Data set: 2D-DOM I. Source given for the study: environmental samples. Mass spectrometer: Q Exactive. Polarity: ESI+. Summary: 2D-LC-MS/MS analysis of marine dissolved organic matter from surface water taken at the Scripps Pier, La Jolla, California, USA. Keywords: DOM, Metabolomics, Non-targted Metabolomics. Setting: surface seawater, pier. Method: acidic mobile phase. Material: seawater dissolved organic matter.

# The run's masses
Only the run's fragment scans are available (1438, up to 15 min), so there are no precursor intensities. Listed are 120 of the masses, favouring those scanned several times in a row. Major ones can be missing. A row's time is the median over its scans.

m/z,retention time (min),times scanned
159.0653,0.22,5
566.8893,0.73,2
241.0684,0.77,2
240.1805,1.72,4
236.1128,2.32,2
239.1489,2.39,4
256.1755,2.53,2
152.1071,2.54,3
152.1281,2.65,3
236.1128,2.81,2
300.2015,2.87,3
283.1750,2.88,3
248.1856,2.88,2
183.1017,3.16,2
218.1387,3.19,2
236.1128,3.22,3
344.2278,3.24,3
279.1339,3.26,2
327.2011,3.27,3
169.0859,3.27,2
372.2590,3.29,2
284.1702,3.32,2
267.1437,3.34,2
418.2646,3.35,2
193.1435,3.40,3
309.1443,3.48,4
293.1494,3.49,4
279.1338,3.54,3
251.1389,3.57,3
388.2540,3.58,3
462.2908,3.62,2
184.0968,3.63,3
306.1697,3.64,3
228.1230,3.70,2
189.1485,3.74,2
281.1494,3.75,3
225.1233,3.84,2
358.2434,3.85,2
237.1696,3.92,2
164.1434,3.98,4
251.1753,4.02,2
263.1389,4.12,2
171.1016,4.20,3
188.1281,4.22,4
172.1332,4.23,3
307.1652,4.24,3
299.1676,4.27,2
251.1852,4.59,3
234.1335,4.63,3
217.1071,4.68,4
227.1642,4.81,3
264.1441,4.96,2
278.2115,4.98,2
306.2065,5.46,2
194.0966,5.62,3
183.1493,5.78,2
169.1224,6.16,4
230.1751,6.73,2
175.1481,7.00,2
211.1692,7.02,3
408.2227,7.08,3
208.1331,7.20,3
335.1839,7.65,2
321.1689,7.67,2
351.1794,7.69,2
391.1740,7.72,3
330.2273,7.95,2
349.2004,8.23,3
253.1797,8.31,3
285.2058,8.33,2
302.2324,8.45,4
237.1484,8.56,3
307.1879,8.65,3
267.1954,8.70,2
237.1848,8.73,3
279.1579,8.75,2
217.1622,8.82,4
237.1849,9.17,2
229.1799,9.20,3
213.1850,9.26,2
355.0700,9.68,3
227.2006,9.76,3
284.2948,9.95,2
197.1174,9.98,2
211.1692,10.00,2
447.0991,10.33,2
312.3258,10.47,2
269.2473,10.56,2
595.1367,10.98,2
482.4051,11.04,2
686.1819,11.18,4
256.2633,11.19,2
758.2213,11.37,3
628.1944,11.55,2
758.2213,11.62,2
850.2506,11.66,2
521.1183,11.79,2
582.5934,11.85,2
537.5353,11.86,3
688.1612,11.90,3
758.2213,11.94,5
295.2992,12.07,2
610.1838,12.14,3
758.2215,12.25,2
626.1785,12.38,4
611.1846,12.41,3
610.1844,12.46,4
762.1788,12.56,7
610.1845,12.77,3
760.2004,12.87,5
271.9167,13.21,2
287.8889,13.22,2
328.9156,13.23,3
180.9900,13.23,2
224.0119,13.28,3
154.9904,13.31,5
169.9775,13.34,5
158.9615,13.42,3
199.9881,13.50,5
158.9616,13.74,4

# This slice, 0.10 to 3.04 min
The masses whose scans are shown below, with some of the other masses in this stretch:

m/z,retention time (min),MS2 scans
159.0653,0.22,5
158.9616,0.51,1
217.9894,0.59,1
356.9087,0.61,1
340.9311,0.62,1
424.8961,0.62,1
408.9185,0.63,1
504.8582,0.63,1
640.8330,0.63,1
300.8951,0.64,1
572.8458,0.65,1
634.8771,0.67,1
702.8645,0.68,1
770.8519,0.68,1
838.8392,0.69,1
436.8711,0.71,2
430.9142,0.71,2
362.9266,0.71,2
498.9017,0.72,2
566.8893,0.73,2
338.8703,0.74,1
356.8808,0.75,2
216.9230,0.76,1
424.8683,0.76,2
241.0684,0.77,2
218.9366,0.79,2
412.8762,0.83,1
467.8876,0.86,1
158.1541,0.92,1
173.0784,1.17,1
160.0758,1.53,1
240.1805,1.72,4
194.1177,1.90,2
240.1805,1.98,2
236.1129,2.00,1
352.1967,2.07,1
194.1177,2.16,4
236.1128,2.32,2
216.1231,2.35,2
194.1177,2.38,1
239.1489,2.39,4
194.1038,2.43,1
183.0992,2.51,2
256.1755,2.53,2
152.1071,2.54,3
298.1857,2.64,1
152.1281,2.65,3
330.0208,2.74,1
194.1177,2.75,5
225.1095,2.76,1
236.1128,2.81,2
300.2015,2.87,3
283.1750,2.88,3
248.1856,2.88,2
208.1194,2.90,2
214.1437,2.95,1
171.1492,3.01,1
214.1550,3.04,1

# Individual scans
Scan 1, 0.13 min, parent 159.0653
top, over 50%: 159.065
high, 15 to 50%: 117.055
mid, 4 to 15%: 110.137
Composition C7H11O4+; not identified further. This scan alone may not settle the call.
Assigned peaks:
  159.065 C7H11O4+ precursor
  117.055 C5H9O3+ loss of C2H2O

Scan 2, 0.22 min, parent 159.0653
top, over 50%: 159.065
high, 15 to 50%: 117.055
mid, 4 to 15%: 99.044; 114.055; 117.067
Composition C7H11O4+; not identified further.
Assigned peaks:
  159.065 C7H11O4+ precursor
  117.055 C5H9O3+ loss of C2H2O
  99.044 C5H7O2+ loss of C2H4O2

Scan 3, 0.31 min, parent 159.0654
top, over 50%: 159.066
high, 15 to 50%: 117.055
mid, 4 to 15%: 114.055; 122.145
Ion formula probably C7H11O4+.
Assigned peaks:
  159.066 C7H11O4+ precursor
  117.055 C5H9O3+ loss of C2H2O

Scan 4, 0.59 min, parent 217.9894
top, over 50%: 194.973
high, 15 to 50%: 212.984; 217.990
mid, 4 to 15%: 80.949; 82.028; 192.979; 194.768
Likely inorganic or metal-containing ion.

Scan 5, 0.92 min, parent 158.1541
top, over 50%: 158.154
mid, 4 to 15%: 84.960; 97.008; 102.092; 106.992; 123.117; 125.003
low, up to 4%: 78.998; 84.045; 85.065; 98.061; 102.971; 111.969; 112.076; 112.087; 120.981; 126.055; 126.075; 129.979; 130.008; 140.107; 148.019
Ion formula probably C9H20NO+. This spectrum alone may not be enough to confirm it.

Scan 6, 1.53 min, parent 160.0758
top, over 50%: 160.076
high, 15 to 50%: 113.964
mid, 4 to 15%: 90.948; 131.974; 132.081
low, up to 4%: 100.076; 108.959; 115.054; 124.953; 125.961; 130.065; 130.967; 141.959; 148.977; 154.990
Ion formula probably C10H10NO+. This spectrum alone may not be enough to confirm it.

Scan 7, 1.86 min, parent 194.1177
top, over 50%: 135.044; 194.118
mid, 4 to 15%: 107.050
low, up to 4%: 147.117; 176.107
Composition C11H16NO2+; not identified further.
Assigned peaks:
  194.118 C11H16NO2+ precursor
  176.107 C11H14NO+ loss of H2O
  135.044 C8H7O2+ loss of C3H9N
  107.050 C7H7O+ loss of C4H9NO

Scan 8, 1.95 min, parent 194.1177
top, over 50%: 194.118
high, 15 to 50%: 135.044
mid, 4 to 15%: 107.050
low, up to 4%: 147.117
Composition C11H16NO2+; not identified further.
Assigned peaks:
  194.118 C11H16NO2+ precursor
  135.044 C8H7O2+ loss of C3H9N
  107.050 C7H7O+ loss of C4H9NO

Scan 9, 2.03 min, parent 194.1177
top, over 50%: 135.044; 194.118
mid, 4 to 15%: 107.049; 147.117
Composition C11H16NO2+; not identified further.
Assigned peaks:
  194.118 C11H16NO2+ precursor
  135.044 C8H7O2+ loss of C3H9N
  107.049 C7H7O+ loss of C4H9NO

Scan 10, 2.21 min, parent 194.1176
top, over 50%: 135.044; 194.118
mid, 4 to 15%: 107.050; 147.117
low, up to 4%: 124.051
Composition C11H16NO2+; not identified further.
Assigned peaks:
  194.118 C11H16NO2+ precursor
  135.044 C8H7O2+ loss of C3H9N
  107.050 C7H7O+ loss of C4H9NO

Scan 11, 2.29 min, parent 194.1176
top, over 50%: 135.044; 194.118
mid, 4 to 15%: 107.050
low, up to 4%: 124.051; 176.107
Composition C11H16NO2+; not identified further.
Assigned peaks:
  194.118 C11H16NO2+ precursor
  176.107 C11H14NO+ loss of H2O
  135.044 C8H7O2+ loss of C3H9N
  107.050 C7H7O+ loss of C4H9NO

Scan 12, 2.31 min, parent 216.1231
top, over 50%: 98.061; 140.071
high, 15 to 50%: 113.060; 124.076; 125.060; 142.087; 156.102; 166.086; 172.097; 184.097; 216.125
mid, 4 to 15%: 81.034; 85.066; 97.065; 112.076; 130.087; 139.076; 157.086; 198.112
Composition C10H18NO4+; not identified further.
Assigned peaks:
  216.125 C10H18NO4+ precursor
  198.112 C10H16NO3+ loss of H2O
  184.097 C9H14NO3+ loss of CH4O
  172.097 C8H14NO3+ loss of C2H4O
  166.086 C9H12NO2+
  157.086 C8H13O3+ loss of C2H5NO
  156.102 C8H14NO2+ loss of C2H4O2
  142.087 C7H12NO2+ loss of C3H6O2
  140.071 C7H10NO2+ loss of C3H8O2
  139.076 C8H11O2+ loss of C2H7NO2
  130.087 C6H12NO2+ loss of C4H6O2
  125.060 C7H9O2+ loss of C3H9NO2
  124.076 C7H10NO+ loss of C3H8O3
  113.060 C6H9O2+
  112.076 C6H10NO+
  98.061 C5H8NO+
  97.065 C6H9O+
  85.066 C5H9O+
  81.034 C5H5O+

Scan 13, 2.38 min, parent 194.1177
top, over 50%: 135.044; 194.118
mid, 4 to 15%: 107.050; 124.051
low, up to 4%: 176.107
Composition C11H16NO2+; not identified further.
Assigned peaks:
  194.118 C11H16NO2+ precursor
  176.107 C11H14NO+ loss of H2O
  135.044 C8H7O2+ loss of C3H9N
  107.050 C7H7O+ loss of C4H9NO

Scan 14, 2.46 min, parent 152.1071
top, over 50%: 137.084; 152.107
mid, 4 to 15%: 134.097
Ion C9H14NO+, likely [M+H]+ of C9H13NO; structure open.
Assigned peaks:
  152.107 C9H14NO+ precursor
  137.084 C8H11NO+•
  134.097 C9H12N+ loss of H2O

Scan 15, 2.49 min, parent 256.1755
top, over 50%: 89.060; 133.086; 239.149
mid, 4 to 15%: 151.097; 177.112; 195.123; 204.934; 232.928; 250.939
Best structure, with high confidence: pentaethylene glycol, OCCOCCOCCOCCOCCO (C10H22O6, [M+NH4]+).
Structure candidates for C10H22O6 [M+NH4]+, most likely first:
  pentaethylene glycol, OCCOCCOCCOCCOCCO: 0.91
  other: 0.09
Assigned peaks:
  239.149 C10H23O6+ loss of NH3
  195.123 C8H19O5+ loss of C2H7NO
  177.112 C8H17O4+
  151.097 C6H15O4+
  133.086 C6H13O3+
  89.060 C4H9O2+

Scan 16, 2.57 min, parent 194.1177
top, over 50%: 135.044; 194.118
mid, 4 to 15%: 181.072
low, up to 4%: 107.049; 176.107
Composition C11H16NO2+; not identified further.
Assigned peaks:
  194.118 C11H16NO2+ precursor
  176.107 C11H14NO+ loss of H2O
  135.044 C8H7O2+ loss of C3H9N
  107.049 C7H7O+ loss of C4H9NO

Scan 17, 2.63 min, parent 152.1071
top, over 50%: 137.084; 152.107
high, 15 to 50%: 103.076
Ion C9H14NO+, likely [M+H]+ of C9H13NO; structure open.
Assigned peaks:
  152.107 C9H14NO+ precursor
  137.084 C8H11NO+•

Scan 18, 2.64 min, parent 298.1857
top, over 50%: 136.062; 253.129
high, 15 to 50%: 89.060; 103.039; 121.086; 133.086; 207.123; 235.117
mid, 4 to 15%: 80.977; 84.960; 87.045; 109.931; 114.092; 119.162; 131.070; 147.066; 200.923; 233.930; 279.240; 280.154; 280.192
Ion formula probably C12H28NO7+. This spectrum alone may not be enough to confirm it.
Structure candidates for C12H24O7 [M+NH4]+, most likely first:
  O=CCOCCOCCOCCOCCOCCO: 0.08
  1,4,7,10,13,16-hexaoxacyclooctadecan-2-ol, OC1COCCOCCOCCOCCOCCO1: 0.05
  other: 0.87
Assigned peaks:
  253.129 C10H21O7+ loss of C2H7N
  235.117 C10H19O6+
  207.123 C9H19O5+ loss of C3H9NO2
  147.066 C6H11O4+
  133.086 C6H13O3+
  131.070 C6H11O3+
  121.086 C5H13O3+
  103.039 C4H7O3+
  89.060 C4H9O2+
  87.045 C4H7O2+

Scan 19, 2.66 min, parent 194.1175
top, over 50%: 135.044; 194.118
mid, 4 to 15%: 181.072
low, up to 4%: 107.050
Composition C11H16NO2+; not identified further.
Assigned peaks:
  194.118 C11H16NO2+ precursor
  135.044 C8H7O2+ loss of C3H9N
  107.050 C7H7O+ loss of C4H9NO

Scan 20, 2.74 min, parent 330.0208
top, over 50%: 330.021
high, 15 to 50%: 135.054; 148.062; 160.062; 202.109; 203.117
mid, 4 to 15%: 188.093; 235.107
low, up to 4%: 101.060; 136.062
No formula scored well. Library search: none.

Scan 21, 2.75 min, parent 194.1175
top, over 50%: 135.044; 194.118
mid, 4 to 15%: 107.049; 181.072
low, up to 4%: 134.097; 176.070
Composition C11H16NO2+; not identified further.
Assigned peaks:
  194.118 C11H16NO2+ precursor
  135.044 C8H7O2+ loss of C3H9N
  134.097 C9H12N+ loss of C2H4O2
  107.049 C7H7O+ loss of C4H9NO

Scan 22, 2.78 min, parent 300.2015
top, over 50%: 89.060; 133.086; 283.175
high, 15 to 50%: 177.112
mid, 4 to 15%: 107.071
Best structure, with high confidence: Hexaethylene glycol, OCCOCCOCCOCCOCCOCCO (C12H26O7, [M+NH4]+).
Structure candidates for C12H26O7 [M+NH4]+, most likely first:
  Hexaethylene glycol, OCCOCCOCCOCCOCCOCCO: 0.95
  other: 0.05
Assigned peaks:
  283.175 C12H27O7+ loss of NH3
  133.086 C6H13O3+
  107.071 C4H11O3+
  89.060 C4H9O2+

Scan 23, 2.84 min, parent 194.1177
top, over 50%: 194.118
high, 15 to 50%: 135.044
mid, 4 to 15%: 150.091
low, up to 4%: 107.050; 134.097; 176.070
Composition C11H16NO2+; not identified further.
Assigned peaks:
  194.118 C11H16NO2+ precursor
  150.091 C9H12NO+ loss of C2H4O
  135.044 C8H7O2+ loss of C3H9N
  134.097 C9H12N+ loss of C2H4O2
  107.050 C7H7O+ loss of C4H9NO

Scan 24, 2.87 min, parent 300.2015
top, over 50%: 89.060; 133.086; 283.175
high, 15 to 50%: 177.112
Best structure, with high confidence: Hexaethylene glycol, OCCOCCOCCOCCOCCOCCO (C12H26O7, [M+NH4]+).
Structure candidates for C12H26O7 [M+NH4]+, most likely first:
  Hexaethylene glycol, OCCOCCOCCOCCOCCOCCO: 0.95
  other: 0.05
Assigned peaks:
  283.175 C12H27O7+ loss of NH3
  133.086 C6H13O3+
  89.060 C4H9O2+

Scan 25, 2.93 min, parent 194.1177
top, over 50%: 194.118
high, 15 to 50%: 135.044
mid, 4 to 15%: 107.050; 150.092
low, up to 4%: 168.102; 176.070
Composition C11H16NO2+; not identified further.
Assigned peaks:
  194.118 C11H16NO2+ precursor
  168.102 C9H14NO2+ loss of C2H2
  150.092 C9H12NO+ loss of C2H4O
  135.044 C8H7O2+ loss of C3H9N
  107.050 C7H7O+ loss of C4H9NO

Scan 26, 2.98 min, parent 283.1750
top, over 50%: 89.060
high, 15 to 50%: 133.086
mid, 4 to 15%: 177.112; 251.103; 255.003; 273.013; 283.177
Comes out with scan 22, and together they fit one molecule, C12H26O7, as [M+NH4]+ there and [M+H]+ here. Level 2: Hexaethylene glycol | C12H26O7 | [M+H]+ | O(CCOCCO)CCOCCOCCOCCO.
Assigned peaks:
  283.177 C12H27O7+ precursor
  177.112 C8H17O4+
  133.086 C6H13O3+
  89.060 C4H9O2+

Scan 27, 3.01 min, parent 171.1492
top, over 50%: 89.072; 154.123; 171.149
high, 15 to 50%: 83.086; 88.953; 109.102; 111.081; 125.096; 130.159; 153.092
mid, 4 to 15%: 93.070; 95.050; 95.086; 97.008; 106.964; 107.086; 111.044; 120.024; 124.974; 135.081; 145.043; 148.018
Ion C9H19N2O+, likely [M+H]+ of C9H18N2O; structure open. This scan alone may not settle the call.
Assigned peaks:
  171.149 C9H19N2O+ precursor
  154.123 C9H16NO+ loss of NH3
  125.096 C8H13O+ loss of CH6N2
  111.081 C7H11O+ loss of C2H8N2
  109.102 C8H13+ loss of CH6N2O
  107.086 C8H11+
  95.086 C7H11+ loss of C2H8N2O
  93.070 C7H9+
  89.072 C3H9N2O+ loss of C6H10
  83.086 C6H11+ loss of C3H8N2O

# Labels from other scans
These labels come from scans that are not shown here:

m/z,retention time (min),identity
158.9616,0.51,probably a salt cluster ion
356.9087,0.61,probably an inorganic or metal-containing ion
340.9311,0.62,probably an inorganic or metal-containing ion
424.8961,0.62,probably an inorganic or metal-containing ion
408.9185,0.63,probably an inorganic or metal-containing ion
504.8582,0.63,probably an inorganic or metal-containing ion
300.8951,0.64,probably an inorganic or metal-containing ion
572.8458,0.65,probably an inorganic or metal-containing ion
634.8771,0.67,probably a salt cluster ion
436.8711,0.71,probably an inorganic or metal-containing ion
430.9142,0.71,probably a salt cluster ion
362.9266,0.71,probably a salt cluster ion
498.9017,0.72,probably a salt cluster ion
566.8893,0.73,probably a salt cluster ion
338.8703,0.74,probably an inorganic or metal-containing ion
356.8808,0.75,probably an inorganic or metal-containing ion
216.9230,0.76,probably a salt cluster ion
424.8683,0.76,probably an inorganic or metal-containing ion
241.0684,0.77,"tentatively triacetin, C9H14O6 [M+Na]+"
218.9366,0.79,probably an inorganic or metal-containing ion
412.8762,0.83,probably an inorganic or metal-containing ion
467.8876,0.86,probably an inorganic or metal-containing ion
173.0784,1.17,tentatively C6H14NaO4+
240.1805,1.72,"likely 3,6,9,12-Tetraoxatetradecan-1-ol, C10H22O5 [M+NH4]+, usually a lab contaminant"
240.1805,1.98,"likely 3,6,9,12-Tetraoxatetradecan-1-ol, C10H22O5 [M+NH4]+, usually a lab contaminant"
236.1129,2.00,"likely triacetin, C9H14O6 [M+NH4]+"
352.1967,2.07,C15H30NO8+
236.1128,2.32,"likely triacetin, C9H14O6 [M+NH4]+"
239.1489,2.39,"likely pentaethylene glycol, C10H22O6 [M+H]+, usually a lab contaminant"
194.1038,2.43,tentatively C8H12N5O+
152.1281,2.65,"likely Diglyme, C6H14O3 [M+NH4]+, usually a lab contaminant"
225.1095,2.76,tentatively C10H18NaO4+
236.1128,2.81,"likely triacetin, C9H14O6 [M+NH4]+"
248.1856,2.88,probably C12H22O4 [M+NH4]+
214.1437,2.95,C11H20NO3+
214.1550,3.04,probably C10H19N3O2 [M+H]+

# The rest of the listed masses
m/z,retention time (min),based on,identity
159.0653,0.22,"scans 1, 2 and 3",probably C7H11O4+
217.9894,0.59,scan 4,probably an inorganic or metal-containing ion
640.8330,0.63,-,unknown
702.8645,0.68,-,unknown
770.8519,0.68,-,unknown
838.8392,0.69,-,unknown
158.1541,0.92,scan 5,tentatively C9H20NO+
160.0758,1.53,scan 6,tentatively C10H10NO+
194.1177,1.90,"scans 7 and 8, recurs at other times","C11H16NO2+ (perhaps background, or a peak's tail)"
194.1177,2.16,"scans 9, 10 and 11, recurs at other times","C11H16NO2+ (perhaps background, or a peak's tail)"
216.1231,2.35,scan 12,C10H18NO4+
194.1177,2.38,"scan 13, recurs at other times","C11H16NO2+ (perhaps background, or a peak's tail)"
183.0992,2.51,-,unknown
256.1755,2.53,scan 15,"pentaethylene glycol, C10H22O6 [M+NH4]+, usually a lab contaminant"
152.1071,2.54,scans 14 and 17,probably C9H13NO [M+H]+
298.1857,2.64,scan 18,tentatively C12H28NO7+
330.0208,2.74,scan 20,unknown
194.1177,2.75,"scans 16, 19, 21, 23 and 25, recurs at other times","C11H16NO2+ (perhaps background, or a peak's tail)"
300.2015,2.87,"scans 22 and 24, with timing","probably [M+NH4]+ of the molecule that gives 283.1750 (putatively Hexaethylene glycol), usually a lab contaminant"
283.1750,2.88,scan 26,"putatively Hexaethylene glycol, C12H26O7 [M+H]+, usually a lab contaminant"
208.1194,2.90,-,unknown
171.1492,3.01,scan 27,probably C9H18N2O [M+H]+

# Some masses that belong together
- At 2.88 min, 2 masses probably come from one molecule, putatively Hexaethylene glycol (C12H26O7), usually a lab contaminant: 283.1750 [M+H]+ and 300.2015 [M+NH4]+.